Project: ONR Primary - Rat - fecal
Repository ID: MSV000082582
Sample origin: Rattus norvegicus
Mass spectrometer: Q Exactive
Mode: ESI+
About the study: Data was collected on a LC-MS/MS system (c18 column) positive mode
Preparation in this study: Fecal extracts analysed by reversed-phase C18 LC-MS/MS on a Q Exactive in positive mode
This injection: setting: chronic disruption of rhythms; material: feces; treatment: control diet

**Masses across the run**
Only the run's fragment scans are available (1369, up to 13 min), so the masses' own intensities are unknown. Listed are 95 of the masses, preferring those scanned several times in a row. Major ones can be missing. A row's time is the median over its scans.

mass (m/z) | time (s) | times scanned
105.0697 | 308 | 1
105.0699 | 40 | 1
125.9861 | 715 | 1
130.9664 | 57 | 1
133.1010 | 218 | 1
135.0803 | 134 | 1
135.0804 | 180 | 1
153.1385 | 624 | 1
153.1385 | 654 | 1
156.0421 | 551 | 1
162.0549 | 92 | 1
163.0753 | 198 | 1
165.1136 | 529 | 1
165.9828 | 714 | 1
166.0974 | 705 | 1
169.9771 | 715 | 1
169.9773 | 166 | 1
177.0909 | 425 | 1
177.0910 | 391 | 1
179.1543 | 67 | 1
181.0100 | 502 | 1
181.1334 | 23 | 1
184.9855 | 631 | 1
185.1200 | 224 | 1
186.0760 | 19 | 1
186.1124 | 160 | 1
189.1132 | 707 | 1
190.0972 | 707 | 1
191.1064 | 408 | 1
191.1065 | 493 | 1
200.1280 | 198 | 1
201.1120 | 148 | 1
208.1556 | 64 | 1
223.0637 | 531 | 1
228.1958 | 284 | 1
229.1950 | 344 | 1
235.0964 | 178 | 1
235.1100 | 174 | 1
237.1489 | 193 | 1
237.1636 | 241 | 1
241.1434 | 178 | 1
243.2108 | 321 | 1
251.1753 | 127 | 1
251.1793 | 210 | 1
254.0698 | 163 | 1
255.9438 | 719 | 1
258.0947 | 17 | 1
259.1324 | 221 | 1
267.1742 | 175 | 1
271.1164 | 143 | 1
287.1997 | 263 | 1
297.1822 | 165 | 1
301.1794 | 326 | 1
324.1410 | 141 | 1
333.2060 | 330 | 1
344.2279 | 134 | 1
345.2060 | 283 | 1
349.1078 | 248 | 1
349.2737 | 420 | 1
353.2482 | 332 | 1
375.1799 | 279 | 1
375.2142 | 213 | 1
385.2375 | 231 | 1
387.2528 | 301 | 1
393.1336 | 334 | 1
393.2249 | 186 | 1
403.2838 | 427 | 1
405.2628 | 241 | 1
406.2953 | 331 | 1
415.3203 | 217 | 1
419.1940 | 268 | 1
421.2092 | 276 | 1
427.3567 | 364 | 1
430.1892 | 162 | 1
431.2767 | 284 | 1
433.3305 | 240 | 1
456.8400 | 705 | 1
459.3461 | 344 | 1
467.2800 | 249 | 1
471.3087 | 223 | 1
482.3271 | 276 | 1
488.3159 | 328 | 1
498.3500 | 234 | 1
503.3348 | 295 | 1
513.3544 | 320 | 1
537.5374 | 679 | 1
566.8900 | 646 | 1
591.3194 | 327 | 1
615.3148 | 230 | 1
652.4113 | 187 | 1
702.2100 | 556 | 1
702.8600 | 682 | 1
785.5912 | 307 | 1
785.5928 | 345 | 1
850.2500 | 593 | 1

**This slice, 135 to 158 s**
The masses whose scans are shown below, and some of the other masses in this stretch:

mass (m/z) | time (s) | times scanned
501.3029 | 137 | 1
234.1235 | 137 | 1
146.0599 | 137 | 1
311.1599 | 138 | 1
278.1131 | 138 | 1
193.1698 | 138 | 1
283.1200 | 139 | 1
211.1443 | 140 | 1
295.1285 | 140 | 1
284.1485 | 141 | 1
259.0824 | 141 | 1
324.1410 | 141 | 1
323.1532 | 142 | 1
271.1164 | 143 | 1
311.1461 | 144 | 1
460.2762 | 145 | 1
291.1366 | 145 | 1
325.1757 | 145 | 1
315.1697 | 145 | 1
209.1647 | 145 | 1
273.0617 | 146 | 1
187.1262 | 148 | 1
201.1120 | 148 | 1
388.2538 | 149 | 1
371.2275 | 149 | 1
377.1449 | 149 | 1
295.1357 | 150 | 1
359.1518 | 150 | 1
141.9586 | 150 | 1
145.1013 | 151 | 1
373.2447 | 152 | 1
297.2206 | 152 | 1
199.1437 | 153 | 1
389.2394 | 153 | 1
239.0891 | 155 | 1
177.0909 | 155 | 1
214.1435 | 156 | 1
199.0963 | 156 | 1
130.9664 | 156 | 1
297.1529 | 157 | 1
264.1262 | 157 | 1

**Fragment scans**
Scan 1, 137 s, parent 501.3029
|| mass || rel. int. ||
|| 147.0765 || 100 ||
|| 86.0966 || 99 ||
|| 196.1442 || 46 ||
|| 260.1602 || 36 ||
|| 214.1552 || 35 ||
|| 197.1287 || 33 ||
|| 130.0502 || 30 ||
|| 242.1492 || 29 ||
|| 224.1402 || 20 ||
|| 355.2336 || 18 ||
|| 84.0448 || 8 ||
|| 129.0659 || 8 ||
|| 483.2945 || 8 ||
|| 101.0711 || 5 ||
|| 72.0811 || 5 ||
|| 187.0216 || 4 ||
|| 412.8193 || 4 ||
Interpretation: C22H41N6O7+; most likely C22H40N6O7 as [M+H]+. No structure assigned. Estimated probability 0.98. Likely class: Polypeptides.
Possible structures for C22H40N6O7 [M+H]+ (probability): 0.11 CC(C)CC(NC(=O)C(N)CCC(N)=O)C(=O)NC(CC(C)C)C(=O)NC(CCC(N)=O)C(=O)O (in silico); 0.04 CCC(C)C(NC(=O)C(N)CCC(N)=O)C(=O)NC(CC(C)C)C(=O)NC(CCC(N)=O)C(=O)O (in silico); 0.85 not listed
Fragment ions: 483.2945 C22H39N6O6+; 355.2336 C17H31N4O4+; 260.1602 C11H22N3O4+; 242.1492 C11H20N3O3+; 224.1402 C11H18N3O2+; 214.1552 C10H20N3O2+; 197.1287 C10H17N2O2+; 196.1442 C10H18N3O+; 147.0765 C5H11N2O3+; 130.0502 C5H8NO3+; 129.0659 C5H9N2O2+; 101.0711 C4H9N2O+; 86.0966 C5H12N+; 84.0448 C4H6NO+; 72.0811 C4H10N+

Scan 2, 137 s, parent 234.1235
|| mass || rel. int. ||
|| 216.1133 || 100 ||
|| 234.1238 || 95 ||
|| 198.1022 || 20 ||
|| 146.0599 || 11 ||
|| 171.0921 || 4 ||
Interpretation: Tentative composition C12H16N3O2+. Estimated probability 0.62.
Fragment ions: 234.1238 C12H16N3O2+ (precursor); 216.1133 C12H14N3O+; 198.1022 C12H12N3+; 171.0921 C11H11N2+; 146.0599 C9H8NO+

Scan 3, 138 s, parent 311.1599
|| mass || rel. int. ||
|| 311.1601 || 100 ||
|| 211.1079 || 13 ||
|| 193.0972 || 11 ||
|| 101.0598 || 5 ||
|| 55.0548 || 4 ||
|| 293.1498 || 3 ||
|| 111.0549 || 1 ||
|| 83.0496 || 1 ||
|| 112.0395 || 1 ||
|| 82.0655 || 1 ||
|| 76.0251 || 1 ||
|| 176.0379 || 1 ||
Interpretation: Tentative composition C15H23N2O5+. Estimated probability 0.68.
Possible structures for C15H22N2O5 [M+H]+ (probability): 0.31 5-[[3-(4-carboxybutoxy)-2-pyridinyl]amino]pentanoic acid, O=C(O)CCCCNc1ncccc1OCCCCC(=O)O; 0.03 O=C(O)CCCCN(CCCCC(=O)O)c1ncccc1O (in silico); 0.66 not listed
Fragment ions: 311.1601 C15H23N2O5+ (precursor); 293.1498 C15H21N2O4+; 211.1079 C10H15N2O3+; 193.0972 C10H13N2O2+; 112.0395 C5H6NO2+; 111.0549 C5H7N2O+; 101.0598 C5H9O2+; 83.0496 C5H7O+; 82.0655 C5H8N+; 55.0548 C4H7+

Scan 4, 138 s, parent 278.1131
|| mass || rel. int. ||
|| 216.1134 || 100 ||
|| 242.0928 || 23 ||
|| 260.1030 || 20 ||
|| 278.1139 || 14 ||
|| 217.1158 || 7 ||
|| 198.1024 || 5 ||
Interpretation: C13H16N3O4+; most likely C13H15N3O4 as [M+H]+. No structure assigned. Estimated probability 0.72.
Fragment ions: 278.1139 C13H16N3O4+ (precursor); 260.1030 C13H14N3O3+; 242.0928 C13H12N3O2+; 216.1134 C12H14N3O+; 198.1024 C12H12N3+

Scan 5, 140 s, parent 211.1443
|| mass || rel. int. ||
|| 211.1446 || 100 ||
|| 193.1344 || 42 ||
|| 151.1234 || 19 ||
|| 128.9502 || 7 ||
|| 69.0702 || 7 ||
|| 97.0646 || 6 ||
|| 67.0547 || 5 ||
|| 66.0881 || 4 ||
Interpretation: C11H19N2O2+; most likely C11H18N2O2 as [M+H]+. No structure assigned. Estimated probability 0.88.
Fragment ions: 211.1446 C11H19N2O2+ (precursor); 193.1344 C11H17N2O+; 151.1234 C9H15N2+; 97.0646 C6H9O+; 69.0702 C5H9+; 67.0547 C5H7+

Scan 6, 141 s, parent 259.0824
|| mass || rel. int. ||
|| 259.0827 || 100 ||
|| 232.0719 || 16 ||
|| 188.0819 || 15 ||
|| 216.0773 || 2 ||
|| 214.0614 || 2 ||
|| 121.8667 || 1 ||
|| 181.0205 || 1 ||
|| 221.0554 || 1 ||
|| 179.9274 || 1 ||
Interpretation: C12H11N4O3+; most likely C12H10N4O3 as [M+H]+. No structure assigned. Estimated probability 0.97. Likely class: Pteridines and derivatives.
Possible structures for C12H10N4O3 [M+H]+ (probability): 0.09 8-methoxy-7-methyl-1H-benzo[g]pteridine-2,4-dione, COc1cc2nc3[nH]c(=O)[nH]c(=O)c3nc2cc1C; 0.07 11-hydroxylumichrome, Cc1cc2nc3[nH]c(=O)[nH]c(=O)c3nc2cc1CO; 0.84 not listed
Fragment ions: 259.0827 C12H11N4O3+ (precursor); 232.0719 C11H10N3O3+; 216.0773 C11H10N3O2+; 214.0614 C11H8N3O2+; 188.0819 C10H10N3O+

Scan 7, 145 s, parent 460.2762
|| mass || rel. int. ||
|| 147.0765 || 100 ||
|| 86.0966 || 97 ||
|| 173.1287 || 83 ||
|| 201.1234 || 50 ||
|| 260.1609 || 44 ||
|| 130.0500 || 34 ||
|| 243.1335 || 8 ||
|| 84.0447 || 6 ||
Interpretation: C20H38N5O7+; most likely C20H37N5O7 as [M+H]+. No structure assigned. Estimated probability 1.00.
Fragment ions: 260.1609 C11H22N3O4+; 243.1335 C11H19N2O4+; 201.1234 C9H17N2O3+; 173.1287 C8H17N2O2+; 147.0765 C5H11N2O3+; 130.0500 C5H8NO3+; 86.0966 C5H12N+; 84.0447 C4H6NO+

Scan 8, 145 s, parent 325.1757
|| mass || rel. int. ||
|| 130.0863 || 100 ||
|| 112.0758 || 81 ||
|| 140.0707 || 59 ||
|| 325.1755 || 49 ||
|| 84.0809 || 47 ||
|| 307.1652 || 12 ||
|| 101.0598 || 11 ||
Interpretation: Tentative composition C16H25N2O5+. Estimated probability 0.63.
Fragment ions: 325.1755 C16H25N2O5+ (precursor); 307.1652 C16H23N2O4+; 140.0707 C7H10NO2+; 130.0863 C6H12NO2+; 112.0758 C6H10NO+; 101.0598 C5H9O2+; 84.0809 C5H10N+

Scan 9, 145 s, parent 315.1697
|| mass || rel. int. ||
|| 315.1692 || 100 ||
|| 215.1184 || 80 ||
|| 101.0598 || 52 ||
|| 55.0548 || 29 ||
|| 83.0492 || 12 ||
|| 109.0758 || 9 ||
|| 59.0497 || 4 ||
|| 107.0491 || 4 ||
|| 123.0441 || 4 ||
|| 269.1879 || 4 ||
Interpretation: Tentative composition C18H23N2O3+. Estimated probability 0.70.
Fragment ions: 315.1692 C18H23N2O3+ (precursor); 215.1184 C13H15N2O+; 123.0441 C7H7O2+; 109.0758 C6H9N2+; 107.0491 C7H7O+; 101.0598 C5H9O2+; 83.0492 C5H7O+; 59.0497 C3H7O+; 55.0548 C4H7+

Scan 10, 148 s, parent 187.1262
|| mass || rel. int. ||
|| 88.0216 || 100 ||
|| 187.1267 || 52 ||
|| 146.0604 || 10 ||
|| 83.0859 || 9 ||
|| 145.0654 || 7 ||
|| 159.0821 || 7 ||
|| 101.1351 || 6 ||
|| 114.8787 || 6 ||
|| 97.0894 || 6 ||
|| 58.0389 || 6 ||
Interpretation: The ion is C9H19N2S+. Estimated probability 0.95.
Possible structures for C9H18N2S [M+H]+ (probability): 0.24 3-cyclohexyl-1,1-dimethylthiourea, CN(C)C(=S)NC1CCCCC1; 0.76 not listed
Fragment ions: 187.1267 C9H19N2S+ (precursor); 88.0216 C3H6NS+; 83.0859 C6H11+

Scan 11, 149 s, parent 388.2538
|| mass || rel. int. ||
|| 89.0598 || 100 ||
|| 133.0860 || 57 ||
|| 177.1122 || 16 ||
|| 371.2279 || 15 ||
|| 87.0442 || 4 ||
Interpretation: [M+NH4]+ of C16H34O9: Octaethylene glycol, OCCOCCOCCOCCOCCOCCOCCOCCO. Estimated probability 0.90. Likely class: Organooxygen compounds.
Possible structures for C16H34O9 [M+NH4]+ (probability): 0.90 Octaethylene glycol, OCCOCCOCCOCCOCCOCCOCCOCCO; 0.10 not listed
Fragment ions: 371.2279 C16H35O9+; 177.1122 C8H17O4+ (piece *CCOCCOCCOCCO); 133.0860 C6H13O3+ (piece *CCOCCOCCO); 89.0598 C4H9O2+ (piece *CCOCCO); 87.0442 C4H7O2+

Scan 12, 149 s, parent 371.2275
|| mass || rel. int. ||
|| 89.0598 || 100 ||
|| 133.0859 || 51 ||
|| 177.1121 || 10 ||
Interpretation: Comes out with scan 11, and together they fit one molecule, C16H34O9, as [M+NH4]+ there and [M+H]+ here. [M+H]+ of C16H34O9: Octaethylene glycol, OCCOCCOCCOCCOCCOCCOCCOCCO. Estimated probability 0.92. Likely class: Organooxygen compounds.
Possible structures for C16H34O9 [M+H]+ (probability): 0.92 Octaethylene glycol, OCCOCCOCCOCCOCCOCCOCCOCCO; 0.08 not listed
Fragment ions: 177.1121 C8H17O4+ (piece *CCOCCOCCOCCO); 133.0859 C6H13O3+ (piece *CCOCCOCCO); 89.0598 C4H9O2+ (piece *CCOCCO)

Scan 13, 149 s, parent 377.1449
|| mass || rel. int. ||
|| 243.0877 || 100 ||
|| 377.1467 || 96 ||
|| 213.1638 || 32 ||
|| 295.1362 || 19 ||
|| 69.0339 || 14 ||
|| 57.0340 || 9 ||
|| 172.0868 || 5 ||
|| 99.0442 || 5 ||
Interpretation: [M+H]+ of C17H20N4O6. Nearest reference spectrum Riboflavin, OC(CO)C(O)C(O)Cn1c2nc(=O)[nH]c(=O)c-2nc2cc(C)c(C)cc21; the fit is partial, so an isomer is as likely. Compound class: Pteridines and derivatives.
Fragment ions: 377.1467 C17H21N4O6+ (precursor); 243.0877 C12H11N4O2+; 172.0868 C10H10N3+; 99.0442 C5H7O2+; 69.0339 C4H5O+; 57.0340 C3H5O+

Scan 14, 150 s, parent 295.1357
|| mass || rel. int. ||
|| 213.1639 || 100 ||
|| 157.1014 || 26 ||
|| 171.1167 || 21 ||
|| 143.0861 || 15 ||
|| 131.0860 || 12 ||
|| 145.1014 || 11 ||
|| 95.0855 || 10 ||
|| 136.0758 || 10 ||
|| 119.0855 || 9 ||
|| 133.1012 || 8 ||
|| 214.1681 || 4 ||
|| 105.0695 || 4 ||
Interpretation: Tentative composition C16H23O3S+. Estimated probability 0.81.
Fragment ions: 213.1639 C16H21+; 171.1167 C13H15+; 157.1014 C12H13+; 145.1014 C11H13+; 143.0861 C11H11+; 133.1012 C10H13+; 131.0860 C10H11+; 119.0855 C9H11+; 105.0695 C8H9+; 95.0855 C7H11+

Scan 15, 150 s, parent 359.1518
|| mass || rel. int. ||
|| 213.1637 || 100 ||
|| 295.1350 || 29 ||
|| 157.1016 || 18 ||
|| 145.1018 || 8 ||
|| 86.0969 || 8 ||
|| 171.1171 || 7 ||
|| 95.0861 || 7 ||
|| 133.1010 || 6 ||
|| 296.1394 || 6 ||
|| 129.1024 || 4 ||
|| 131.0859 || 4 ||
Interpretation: Low-mass fragments fit 171.1171 C13H15+, 157.1016 C12H13+, 145.1018 C11H13+, 133.1010 C10H13+, 95.0861 C7H11+, 86.0969 C5H12N+. Formula candidates: C19H24N2O3P+ 0.15.

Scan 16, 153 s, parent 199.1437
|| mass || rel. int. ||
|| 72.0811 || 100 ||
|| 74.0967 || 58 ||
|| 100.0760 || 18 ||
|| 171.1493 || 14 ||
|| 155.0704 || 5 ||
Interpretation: The ion is C10H19N2O2+. Estimated probability 1.00.
Possible structures (probability): 0.18 3,6-Diisopropylpiperazine-2,5-dione, CC(C)C1NC(=O)C(C(C)C)NC1=O as [M+H]+; 0.04 3-propan-2-yl-6-propylpiperazine-2,5-dione, CCCC1NC(=O)C(C(C)C)NC1=O as [M+H]+; 0.04 Valylvaline, CC(C)C(N)C(=O)NC(C(=O)O)C(C)C as [M+H-H2O]+; 0.74 not listed
Fragment ions: 171.1493 C9H19N2O+; 100.0760 C5H10NO+; 74.0967 C4H12N+; 72.0811 C4H10N+

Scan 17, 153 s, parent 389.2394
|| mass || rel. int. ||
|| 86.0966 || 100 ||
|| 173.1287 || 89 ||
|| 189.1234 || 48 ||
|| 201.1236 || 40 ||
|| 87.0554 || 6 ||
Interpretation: C17H33N4O6+; most likely C17H32N4O6 as [M+H]+. No structure assigned. Estimated probability 0.98. Likely class: Polypeptides.
Possible structures for C17H32N4O6 [M+H]+ (probability): 0.12 CC(C)CC(NC(=O)C(N)CO)C(=O)NC(CC(C)C)C(=O)NCC(=O)O (in silico); 0.03 CCC(C)C(NC(=O)C(N)CO)C(=O)NC(CC(C)C)C(=O)NCC(=O)O (in silico); 0.85 not listed
Fragment ions: 201.1236 C9H17N2O3+; 189.1234 C8H17N2O3+; 173.1287 C8H17N2O2+; 87.0554 C3H7N2O+; 86.0966 C5H12N+

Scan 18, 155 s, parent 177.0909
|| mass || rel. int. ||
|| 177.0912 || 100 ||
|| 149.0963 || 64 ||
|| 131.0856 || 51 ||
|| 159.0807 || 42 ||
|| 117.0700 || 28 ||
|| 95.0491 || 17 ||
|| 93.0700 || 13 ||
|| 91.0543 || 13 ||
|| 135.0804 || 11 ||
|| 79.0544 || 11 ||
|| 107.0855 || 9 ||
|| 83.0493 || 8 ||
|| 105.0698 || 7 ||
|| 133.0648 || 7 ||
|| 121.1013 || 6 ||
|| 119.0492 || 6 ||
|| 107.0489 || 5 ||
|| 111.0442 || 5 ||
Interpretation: C11H13O2+; most likely C11H12O2 as [M+H]+. No structure assigned. Estimated probability 0.85.
Possible structures for C11H12O2 [M+H]+ (probability): 0.06 tetracyclo[6.3.0.02,6.05,9]undecane-3,11-dione, O=C1CC2C3CC(=O)C4C3CC2C14; 0.04 2,3a,5,6,7,7a-hexahydro-1H-cyclopenta[a]pentalene-3,4-dione, O=C1CCC2=C1C1C(=O)CCC1C2; 0.90 not listed
Fragment ions: 177.0912 C11H13O2+ (precursor); 159.0807 C11H11O+; 149.0963 C10H13O+; 135.0804 C9H11O+; 133.0648 C9H9O+; 131.0856 C10H11+; 121.1013 C9H13+; 119.0492 C8H7O+; 117.0700 C9H9+; 111.0442 C6H7O2+; 107.0855 C8H11+; 107.0489 C7H7O+; 105.0698 C8H9+; 95.0491 C6H7O+; 93.0700 C7H9+; 91.0543 C7H7+; 83.0493 C5H7O+; 79.0544 C6H7+

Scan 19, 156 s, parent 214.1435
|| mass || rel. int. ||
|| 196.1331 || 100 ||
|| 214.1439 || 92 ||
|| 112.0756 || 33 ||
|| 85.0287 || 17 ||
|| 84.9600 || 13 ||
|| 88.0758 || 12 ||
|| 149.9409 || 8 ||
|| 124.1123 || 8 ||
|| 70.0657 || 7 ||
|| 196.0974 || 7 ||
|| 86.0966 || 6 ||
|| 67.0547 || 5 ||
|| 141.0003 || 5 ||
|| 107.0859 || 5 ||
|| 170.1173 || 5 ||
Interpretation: The ion is C11H20NO3+. Estimated probability 0.99.
Fragment ions: 214.1439 C11H20NO3+ (precursor); 196.1331 C11H18NO2+; 170.1173 C9H16NO2+; 124.1123 C8H14N+; 112.0756 C6H10NO+; 107.0859 C8H11+; 88.0758 C4H10NO+; 86.0966 C5H12N+; 85.0287 C4H5O2+; 70.0657 C4H8N+; 67.0547 C5H7+

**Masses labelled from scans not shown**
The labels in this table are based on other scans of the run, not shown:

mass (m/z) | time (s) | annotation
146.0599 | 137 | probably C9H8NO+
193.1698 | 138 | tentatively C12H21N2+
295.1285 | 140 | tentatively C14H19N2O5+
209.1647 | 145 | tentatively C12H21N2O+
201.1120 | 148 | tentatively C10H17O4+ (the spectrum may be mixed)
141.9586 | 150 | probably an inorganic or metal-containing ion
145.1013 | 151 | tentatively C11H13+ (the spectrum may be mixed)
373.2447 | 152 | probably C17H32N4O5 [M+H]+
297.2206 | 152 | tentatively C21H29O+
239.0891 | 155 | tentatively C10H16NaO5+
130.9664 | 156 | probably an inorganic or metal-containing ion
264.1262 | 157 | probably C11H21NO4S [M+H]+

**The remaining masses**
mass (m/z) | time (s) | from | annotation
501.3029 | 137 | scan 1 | probably C22H40N6O7 [M+H]+
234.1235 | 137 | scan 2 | tentatively C12H16N3O2+
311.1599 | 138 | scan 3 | tentatively C15H23N2O5+
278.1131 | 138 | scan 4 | probably C13H15N3O4 [M+H]+
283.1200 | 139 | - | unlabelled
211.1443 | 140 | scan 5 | probably C11H18N2O2 [M+H]+
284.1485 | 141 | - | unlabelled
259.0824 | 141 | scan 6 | probably C12H10N4O3 [M+H]+
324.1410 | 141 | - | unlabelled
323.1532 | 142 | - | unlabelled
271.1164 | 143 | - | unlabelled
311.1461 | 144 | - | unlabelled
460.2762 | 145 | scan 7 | probably C20H37N5O7 [M+H]+
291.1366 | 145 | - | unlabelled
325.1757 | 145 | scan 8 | tentatively C16H25N2O5+
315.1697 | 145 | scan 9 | tentatively C18H23N2O3+
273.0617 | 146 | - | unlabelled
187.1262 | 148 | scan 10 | C9H19N2S+
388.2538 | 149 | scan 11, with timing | probably [M+NH4]+ of the molecule that gives 371.2275 (Octaethylene glycol), usually a lab contaminant
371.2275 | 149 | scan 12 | Octaethylene glycol, C16H34O9 [M+H]+, usually a lab contaminant
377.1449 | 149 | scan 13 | tentatively Riboflavin or an isomer, C17H20N4O6 [M+H]+
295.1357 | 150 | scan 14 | tentatively C16H23O3S+
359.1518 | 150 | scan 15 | unlabelled
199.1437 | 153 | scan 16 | C10H19N2O2+
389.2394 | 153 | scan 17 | probably C17H32N4O6 [M+H]+
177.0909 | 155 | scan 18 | probably C11H12O2 [M+H]+
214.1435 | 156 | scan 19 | C11H20NO3+
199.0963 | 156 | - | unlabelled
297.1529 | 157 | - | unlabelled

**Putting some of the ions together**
- At 149 s, 2 masses probably come from one molecule, Octaethylene glycol (C16H34O9), usually a lab contaminant: 371.2275 [M+H]+ and 388.2538 [M+NH4]+.